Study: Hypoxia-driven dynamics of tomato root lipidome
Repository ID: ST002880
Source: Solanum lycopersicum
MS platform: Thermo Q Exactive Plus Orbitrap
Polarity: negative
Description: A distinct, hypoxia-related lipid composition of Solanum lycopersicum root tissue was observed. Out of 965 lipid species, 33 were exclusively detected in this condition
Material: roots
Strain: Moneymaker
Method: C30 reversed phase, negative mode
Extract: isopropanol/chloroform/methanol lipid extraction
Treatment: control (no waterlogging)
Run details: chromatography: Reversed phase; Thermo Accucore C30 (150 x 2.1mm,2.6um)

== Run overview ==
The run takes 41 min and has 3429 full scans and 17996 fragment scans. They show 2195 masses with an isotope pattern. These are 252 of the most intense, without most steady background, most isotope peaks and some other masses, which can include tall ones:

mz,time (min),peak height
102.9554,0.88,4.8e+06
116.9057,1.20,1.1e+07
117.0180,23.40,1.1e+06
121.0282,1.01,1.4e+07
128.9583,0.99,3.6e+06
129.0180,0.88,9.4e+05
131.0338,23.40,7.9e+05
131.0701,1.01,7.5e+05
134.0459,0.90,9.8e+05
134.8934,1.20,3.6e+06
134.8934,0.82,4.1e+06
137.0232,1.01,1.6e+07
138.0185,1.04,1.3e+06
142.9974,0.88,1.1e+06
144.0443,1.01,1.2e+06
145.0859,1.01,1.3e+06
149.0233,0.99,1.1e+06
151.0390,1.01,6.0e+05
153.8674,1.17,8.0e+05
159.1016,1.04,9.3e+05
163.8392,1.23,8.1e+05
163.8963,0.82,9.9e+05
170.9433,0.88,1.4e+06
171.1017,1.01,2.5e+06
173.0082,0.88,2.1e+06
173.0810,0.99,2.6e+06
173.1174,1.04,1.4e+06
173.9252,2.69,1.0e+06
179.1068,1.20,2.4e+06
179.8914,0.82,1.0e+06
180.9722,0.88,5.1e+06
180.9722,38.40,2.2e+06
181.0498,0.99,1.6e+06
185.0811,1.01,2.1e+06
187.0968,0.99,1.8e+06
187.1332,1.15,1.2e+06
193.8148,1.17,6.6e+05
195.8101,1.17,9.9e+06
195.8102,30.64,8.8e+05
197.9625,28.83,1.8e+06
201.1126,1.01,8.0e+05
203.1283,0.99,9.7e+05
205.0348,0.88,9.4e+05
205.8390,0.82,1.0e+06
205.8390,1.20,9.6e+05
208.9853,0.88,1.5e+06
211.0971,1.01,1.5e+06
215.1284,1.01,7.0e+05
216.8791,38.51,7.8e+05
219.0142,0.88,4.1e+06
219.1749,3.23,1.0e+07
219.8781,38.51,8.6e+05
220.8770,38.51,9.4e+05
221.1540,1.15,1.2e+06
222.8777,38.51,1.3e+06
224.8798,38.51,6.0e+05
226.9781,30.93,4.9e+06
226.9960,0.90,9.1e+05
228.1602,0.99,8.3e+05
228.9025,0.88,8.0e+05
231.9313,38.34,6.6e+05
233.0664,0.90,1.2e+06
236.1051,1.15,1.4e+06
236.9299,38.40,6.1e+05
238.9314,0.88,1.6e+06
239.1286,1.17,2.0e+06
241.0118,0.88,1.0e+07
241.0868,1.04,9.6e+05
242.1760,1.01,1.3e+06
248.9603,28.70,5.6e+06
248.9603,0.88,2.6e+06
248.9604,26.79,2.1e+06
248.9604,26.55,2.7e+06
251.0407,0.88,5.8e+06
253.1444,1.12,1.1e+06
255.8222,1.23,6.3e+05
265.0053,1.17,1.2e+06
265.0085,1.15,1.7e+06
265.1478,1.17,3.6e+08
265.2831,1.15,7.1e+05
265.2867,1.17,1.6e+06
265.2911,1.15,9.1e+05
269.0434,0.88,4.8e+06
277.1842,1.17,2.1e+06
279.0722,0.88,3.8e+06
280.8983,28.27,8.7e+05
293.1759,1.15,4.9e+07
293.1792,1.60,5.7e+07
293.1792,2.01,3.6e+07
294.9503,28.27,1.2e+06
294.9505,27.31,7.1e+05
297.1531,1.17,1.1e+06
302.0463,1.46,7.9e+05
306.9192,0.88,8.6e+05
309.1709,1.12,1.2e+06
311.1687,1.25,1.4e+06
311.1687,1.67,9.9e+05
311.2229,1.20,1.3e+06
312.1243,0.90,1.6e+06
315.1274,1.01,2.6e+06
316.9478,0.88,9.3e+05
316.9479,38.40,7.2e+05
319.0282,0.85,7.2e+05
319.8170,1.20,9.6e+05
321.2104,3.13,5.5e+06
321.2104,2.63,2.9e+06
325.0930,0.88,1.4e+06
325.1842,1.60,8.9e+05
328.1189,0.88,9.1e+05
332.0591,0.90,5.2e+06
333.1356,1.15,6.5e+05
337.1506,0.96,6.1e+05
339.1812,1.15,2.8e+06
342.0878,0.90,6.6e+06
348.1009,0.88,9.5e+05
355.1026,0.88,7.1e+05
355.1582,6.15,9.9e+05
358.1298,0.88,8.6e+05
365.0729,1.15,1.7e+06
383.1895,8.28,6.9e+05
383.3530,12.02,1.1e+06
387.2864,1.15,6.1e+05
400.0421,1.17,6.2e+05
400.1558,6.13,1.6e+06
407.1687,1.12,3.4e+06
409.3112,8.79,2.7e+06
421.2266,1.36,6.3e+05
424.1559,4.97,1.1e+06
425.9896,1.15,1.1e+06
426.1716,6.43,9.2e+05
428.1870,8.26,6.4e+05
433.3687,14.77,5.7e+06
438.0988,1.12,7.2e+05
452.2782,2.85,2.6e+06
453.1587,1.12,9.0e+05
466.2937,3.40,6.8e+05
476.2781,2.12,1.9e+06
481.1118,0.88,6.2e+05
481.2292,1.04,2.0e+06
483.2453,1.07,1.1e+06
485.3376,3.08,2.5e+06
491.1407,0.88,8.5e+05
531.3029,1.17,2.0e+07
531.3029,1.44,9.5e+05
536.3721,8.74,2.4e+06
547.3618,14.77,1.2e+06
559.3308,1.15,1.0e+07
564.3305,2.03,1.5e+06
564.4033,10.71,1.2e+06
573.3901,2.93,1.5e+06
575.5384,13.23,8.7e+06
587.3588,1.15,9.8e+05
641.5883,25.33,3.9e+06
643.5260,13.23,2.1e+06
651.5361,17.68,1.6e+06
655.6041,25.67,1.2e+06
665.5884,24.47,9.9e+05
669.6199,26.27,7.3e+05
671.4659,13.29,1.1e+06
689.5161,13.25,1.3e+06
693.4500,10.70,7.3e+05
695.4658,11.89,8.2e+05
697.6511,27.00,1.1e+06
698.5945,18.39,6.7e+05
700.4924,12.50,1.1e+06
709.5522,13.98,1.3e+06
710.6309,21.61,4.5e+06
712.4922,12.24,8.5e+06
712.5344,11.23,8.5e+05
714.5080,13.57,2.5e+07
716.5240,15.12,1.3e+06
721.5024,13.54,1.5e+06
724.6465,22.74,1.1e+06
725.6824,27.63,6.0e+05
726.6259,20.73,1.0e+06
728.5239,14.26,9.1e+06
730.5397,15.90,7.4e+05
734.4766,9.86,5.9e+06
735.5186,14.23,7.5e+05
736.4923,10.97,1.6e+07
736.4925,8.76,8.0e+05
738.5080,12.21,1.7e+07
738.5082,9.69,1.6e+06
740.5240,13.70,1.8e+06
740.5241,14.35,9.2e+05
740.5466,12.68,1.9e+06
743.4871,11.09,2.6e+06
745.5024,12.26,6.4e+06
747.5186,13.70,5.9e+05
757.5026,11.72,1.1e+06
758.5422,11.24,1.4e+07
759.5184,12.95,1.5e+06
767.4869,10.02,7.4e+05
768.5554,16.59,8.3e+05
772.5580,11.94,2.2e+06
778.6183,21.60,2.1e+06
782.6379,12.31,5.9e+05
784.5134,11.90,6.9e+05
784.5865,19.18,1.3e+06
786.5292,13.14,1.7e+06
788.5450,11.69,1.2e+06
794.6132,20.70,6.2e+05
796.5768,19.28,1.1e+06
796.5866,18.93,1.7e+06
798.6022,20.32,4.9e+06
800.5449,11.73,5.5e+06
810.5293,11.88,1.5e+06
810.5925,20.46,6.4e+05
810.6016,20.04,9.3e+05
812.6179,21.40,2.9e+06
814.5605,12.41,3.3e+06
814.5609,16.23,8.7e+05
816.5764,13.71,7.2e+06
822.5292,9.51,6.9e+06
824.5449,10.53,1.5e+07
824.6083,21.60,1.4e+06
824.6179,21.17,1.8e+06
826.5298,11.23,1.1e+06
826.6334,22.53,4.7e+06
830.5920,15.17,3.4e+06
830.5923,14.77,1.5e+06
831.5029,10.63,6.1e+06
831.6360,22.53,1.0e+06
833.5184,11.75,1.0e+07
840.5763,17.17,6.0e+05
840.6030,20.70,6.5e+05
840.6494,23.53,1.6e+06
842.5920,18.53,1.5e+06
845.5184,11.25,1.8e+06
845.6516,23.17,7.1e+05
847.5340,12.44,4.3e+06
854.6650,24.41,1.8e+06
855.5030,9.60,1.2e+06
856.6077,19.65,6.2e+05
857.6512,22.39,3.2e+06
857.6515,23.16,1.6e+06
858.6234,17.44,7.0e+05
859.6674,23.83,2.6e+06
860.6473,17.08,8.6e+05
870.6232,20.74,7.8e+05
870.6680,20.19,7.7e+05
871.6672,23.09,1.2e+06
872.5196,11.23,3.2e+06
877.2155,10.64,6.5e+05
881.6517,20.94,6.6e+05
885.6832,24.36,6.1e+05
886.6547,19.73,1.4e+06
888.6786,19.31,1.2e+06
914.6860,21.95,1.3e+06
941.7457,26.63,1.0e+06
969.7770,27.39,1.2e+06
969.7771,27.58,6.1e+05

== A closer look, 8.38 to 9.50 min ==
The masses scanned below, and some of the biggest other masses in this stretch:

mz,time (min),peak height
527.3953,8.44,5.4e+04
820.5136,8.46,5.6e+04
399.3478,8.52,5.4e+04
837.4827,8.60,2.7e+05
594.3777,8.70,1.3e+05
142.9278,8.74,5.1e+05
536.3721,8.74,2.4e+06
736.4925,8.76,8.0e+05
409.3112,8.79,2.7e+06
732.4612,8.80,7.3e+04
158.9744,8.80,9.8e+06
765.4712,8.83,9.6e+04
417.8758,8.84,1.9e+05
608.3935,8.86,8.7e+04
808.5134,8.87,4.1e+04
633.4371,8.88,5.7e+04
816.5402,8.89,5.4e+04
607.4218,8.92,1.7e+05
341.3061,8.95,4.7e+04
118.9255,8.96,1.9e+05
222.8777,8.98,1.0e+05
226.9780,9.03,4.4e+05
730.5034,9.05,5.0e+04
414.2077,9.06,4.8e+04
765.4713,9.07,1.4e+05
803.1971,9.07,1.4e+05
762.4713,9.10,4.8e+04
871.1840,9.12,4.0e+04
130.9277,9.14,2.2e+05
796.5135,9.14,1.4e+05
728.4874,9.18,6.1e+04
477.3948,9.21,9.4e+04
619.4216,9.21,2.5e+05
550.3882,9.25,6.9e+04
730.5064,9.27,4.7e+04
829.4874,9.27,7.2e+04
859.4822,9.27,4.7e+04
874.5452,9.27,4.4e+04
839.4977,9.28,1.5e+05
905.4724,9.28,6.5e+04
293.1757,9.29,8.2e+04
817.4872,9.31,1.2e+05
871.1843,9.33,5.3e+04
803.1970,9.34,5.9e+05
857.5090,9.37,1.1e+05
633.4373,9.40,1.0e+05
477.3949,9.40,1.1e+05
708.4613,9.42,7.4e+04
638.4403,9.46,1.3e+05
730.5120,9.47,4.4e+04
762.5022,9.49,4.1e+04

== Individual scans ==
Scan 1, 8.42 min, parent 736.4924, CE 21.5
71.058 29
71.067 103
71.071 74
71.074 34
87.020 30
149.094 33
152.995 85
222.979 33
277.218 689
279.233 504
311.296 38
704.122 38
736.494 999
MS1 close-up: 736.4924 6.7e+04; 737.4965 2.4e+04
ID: Ion C41H71NO8P-, likely [M-H]- of C41H72NO8P; structure open. (p = 0.97).
Fragment ions: m/z 277.218 C18H29O2-; m/z 279.233 C18H31O2-; m/z 311.296 C20H39O2-; m/z 736.494 precursor

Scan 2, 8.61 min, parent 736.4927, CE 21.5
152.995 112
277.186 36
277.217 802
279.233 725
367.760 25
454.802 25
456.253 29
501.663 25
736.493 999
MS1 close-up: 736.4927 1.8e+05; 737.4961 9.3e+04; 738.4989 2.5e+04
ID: Ion C41H71NO8P-, likely [M-H]- of C41H72NO8P; structure open. (p = 0.98).
Fragment ions: m/z 152.995 C3H6O5P-; m/z 277.217 C18H29O2-; m/z 279.233 C18H31O2-; m/z 736.493 precursor

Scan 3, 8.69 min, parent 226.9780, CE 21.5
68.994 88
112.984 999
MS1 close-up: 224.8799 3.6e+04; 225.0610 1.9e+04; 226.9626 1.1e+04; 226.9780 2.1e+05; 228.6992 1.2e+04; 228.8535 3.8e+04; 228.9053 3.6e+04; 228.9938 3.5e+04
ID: Reads as inorganic or metal-containing ion. (p = 0.65)

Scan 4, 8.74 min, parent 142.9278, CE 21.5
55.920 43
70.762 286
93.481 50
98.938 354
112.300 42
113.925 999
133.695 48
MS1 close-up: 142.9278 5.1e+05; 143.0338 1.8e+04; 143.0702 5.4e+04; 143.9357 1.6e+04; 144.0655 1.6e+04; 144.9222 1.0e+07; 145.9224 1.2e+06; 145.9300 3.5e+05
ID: Reads as inorganic or metal-containing ion. A better scan would help confirm this. (p = 0.78)

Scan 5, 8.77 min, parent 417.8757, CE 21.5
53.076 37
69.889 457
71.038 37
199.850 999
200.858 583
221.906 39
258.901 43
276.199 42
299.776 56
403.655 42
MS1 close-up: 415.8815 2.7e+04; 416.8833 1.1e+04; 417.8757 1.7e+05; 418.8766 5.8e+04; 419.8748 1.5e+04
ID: Reads as inorganic or metal-containing ion. (p = 0.80)

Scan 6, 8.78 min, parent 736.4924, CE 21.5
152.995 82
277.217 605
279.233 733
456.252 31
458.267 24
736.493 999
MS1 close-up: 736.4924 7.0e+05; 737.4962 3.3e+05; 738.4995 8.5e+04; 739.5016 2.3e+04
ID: Ion C41H71NO8P-, likely [M-H]- of C41H72NO8P; structure open. (p = 1.00).
Fragment ions: m/z 277.217 C18H29O2-; m/z 279.233 C18H31O2-; m/z 456.252 C23H39NO6P-; m/z 736.493 precursor

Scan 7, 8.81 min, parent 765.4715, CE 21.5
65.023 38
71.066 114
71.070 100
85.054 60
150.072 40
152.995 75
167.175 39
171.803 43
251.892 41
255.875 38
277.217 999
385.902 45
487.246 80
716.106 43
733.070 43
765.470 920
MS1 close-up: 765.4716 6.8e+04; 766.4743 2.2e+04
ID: Level 3: PG 18:3_18:3 | C42H71O10P | [M-H]-.
Fragment ions: m/z 277.217 C18H29O2-; m/z 487.246 C24H40O8P-; m/z 765.470 precursor

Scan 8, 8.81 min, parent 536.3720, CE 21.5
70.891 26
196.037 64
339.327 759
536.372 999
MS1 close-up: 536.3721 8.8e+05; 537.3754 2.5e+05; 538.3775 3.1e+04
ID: Fragments are those of a lysophosphatidylethanolamine. Mass fits LPE 22:0, C27H56NO7P, as [M-H]-. The spectrum gives chain length, not branching or attachment site.
Fragment ions: m/z 196.037 C5H11NO5P-; m/z 339.327 C22H43O2- (loss of C5H12NO5P); m/z 536.372 precursor

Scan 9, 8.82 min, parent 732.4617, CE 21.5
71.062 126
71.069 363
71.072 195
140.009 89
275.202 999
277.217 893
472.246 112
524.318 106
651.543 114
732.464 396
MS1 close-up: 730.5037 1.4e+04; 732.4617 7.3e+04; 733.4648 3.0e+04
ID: A weak lead: PE 36:7, C41H68NO8P, [M-H]-. A better scan would help confirm this. (p = 0.66).
Fragment ions: m/z 275.202 C18H27O2-; m/z 277.217 C18H29O2-; m/z 472.246 C23H39NO7P-; m/z 732.464 precursor

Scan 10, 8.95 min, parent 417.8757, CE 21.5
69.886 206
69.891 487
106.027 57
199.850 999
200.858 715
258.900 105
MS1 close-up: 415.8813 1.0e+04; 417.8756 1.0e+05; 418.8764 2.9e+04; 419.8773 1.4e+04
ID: Reads as inorganic or metal-containing ion. (p = 0.80)

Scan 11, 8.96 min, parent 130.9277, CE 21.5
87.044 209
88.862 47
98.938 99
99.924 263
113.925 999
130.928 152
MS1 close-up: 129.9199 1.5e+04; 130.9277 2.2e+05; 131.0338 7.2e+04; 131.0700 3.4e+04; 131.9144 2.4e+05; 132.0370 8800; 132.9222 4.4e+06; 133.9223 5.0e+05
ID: Reads as inorganic or metal-containing ion. (p = 0.80)

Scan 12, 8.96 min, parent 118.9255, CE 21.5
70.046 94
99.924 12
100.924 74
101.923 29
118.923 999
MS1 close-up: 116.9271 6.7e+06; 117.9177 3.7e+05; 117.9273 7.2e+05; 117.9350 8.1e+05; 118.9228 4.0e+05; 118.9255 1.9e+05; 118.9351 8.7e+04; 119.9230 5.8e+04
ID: Reads as inorganic or metal-containing ion. A better scan would help confirm this. (p = 0.78)

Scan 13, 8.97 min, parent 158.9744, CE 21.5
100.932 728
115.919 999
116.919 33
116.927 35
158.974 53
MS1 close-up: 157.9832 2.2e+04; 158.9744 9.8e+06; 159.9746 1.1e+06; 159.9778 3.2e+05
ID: Reads as inorganic or metal-containing ion. (p = 0.80)

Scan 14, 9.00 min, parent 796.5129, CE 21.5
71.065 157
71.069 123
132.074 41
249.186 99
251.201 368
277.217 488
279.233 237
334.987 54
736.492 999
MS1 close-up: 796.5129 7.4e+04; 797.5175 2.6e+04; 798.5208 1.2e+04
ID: The fragments point to phosphatidylcholine: PC 16:2_18:3, C42H74NO8P, [M+HCOO]-.
Fragment ions: m/z 249.186 C16H25O2-; m/z 251.201 C16H27O2-; m/z 277.217 C18H29O2-; m/z 279.233 C18H31O2-; m/z 736.492 C41H71NO8P- (loss of C2H4O2)

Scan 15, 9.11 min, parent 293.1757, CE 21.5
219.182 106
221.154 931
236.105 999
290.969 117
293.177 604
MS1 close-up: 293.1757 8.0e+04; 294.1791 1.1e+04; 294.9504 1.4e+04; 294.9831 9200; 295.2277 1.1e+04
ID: Composition C17H25O4-; not identified further. (p = 0.92).
Fragment ions: m/z 221.154 C14H21O2- (loss of C3H4O2); m/z 236.105 C13H16O4-•; m/z 293.177 precursor

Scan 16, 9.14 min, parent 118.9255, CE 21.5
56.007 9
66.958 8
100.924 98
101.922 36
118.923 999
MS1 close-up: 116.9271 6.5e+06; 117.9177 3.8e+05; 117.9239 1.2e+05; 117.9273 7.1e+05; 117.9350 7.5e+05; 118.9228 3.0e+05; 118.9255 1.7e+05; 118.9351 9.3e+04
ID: Reads as inorganic or metal-containing ion. A better scan would help confirm this. (p = 0.78) The spectrum may be mixed.

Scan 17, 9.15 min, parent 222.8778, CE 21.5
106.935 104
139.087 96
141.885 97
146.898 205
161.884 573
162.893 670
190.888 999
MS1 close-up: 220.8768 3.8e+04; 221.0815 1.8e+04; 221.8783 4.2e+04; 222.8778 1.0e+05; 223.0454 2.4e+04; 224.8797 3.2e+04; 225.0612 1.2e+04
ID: Reads as inorganic or metal-containing ion. (p = 0.80)

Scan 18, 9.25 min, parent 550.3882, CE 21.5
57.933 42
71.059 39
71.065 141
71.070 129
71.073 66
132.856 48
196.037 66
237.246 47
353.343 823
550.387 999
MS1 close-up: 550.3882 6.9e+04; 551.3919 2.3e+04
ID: Level 3: LPE 23:0 | C28H58NO7P | [M-H]-.
Fragment ions: m/z 196.037 C5H11NO5P-; m/z 353.343 C23H45O2- (loss of C5H12NO5P); m/z 550.387 precursor

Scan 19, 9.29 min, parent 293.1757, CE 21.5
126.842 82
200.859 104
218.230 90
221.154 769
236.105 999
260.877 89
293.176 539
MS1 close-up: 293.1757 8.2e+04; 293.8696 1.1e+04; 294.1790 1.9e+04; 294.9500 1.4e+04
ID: Ion C17H25O4-, likely [M-H]- of C17H26O4; structure open. (p = 0.98).
Fragment ions: m/z 221.154 C14H21O2- (loss of C3H4O2); m/z 236.105 C13H16O4-•; m/z 293.176 precursor
Ranked candidates for C17H26O4 [M-H]-: CC(C)(C)C1=CC(O)(CCC(=O)O)C=C(C(C)(C)C)C1=O 0.36; CCOC(=O)C1=CC(O)(C(C)(C)C)C(=O)C(C(C)(C)C)=C1 0.04; (3,5-ditert-butyl-4-hydroxyphenyl) 3-hydroxypropanoate, CC(C)(C)c1cc(OC(=O)CCO)cc(C(C)(C)C)c1O 0.04; other 0.56

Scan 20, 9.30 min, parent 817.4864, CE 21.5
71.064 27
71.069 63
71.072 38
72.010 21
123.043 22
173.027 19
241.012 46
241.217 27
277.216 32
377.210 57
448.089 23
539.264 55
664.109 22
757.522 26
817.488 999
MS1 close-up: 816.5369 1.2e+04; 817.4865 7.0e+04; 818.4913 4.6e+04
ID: Lipid: PI 15:0_18:3 (C42H75O13P, [M-H]-).
Fragment ions: m/z 241.012 C6H10O8P-; m/z 241.217 C15H29O2-; m/z 277.216 C18H29O2-; m/z 377.210 C18H34O6P-; m/z 817.488 precursor

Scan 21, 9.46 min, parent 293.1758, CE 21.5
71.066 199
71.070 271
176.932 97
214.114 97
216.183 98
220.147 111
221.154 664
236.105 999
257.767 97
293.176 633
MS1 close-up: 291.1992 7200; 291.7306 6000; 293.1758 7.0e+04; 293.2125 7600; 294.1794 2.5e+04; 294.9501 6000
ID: Ion C17H25O4-, likely [M-H]- of C17H26O4; structure open. (p = 0.93).
Fragment ions: m/z 220.147 C14H20O2-•; m/z 221.154 C14H21O2- (loss of C3H4O2); m/z 236.105 C13H16O4-•; m/z 293.176 precursor

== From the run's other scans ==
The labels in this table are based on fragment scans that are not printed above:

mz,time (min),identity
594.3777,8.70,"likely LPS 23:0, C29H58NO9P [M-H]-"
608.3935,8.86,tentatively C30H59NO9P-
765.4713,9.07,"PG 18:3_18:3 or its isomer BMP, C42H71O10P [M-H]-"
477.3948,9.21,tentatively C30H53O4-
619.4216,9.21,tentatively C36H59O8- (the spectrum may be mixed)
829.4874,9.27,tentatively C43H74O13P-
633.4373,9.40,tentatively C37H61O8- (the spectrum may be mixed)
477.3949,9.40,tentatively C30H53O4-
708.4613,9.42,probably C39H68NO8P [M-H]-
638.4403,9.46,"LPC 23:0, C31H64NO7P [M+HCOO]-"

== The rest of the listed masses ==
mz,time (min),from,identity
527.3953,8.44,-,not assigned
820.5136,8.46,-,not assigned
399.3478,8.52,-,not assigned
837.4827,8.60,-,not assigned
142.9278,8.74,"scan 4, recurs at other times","probably an inorganic or metal-containing ion (perhaps background, or a peak's tail)"
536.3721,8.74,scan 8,"LPE 22:0, C27H56NO7P [M-H]-"
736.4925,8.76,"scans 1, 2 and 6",probably C41H72NO8P [M-H]-
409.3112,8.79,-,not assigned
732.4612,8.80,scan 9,"tentatively PE 36:7, C41H68NO8P [M-H]-"
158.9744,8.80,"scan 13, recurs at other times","probably an inorganic or metal-containing ion (perhaps background, or a peak's tail)"
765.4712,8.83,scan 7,"PG 18:3_18:3 or its isomer BMP, C42H71O10P [M-H]-"
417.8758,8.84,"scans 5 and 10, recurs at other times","probably an inorganic or metal-containing ion (perhaps background, or a peak's tail)"
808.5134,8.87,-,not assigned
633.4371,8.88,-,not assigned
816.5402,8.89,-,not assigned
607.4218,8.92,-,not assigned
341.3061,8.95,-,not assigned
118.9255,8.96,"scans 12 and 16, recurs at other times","probably an inorganic or metal-containing ion (perhaps background, or a peak's tail)"
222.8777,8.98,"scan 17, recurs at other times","probably an inorganic or metal-containing ion (perhaps background, or a peak's tail)"
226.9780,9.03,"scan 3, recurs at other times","probably an inorganic or metal-containing ion (perhaps background, or a peak's tail)"
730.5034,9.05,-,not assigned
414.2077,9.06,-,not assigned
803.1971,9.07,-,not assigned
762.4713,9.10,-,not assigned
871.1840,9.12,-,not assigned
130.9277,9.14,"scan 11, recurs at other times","probably an inorganic or metal-containing ion (perhaps background, or a peak's tail)"
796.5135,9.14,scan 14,"PC 16:2_18:3, C42H74NO8P [M+HCOO]-"
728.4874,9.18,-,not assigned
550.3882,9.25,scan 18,"LPE 23:0, C28H58NO7P [M-H]-"
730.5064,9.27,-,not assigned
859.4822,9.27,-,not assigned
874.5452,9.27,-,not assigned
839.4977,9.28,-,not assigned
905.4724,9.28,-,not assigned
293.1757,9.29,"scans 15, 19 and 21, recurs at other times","probably C17H26O4 [M-H]- (perhaps background, or a peak's tail)"
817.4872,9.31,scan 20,"PI 15:0_18:3, C42H75O13P [M-H]-"
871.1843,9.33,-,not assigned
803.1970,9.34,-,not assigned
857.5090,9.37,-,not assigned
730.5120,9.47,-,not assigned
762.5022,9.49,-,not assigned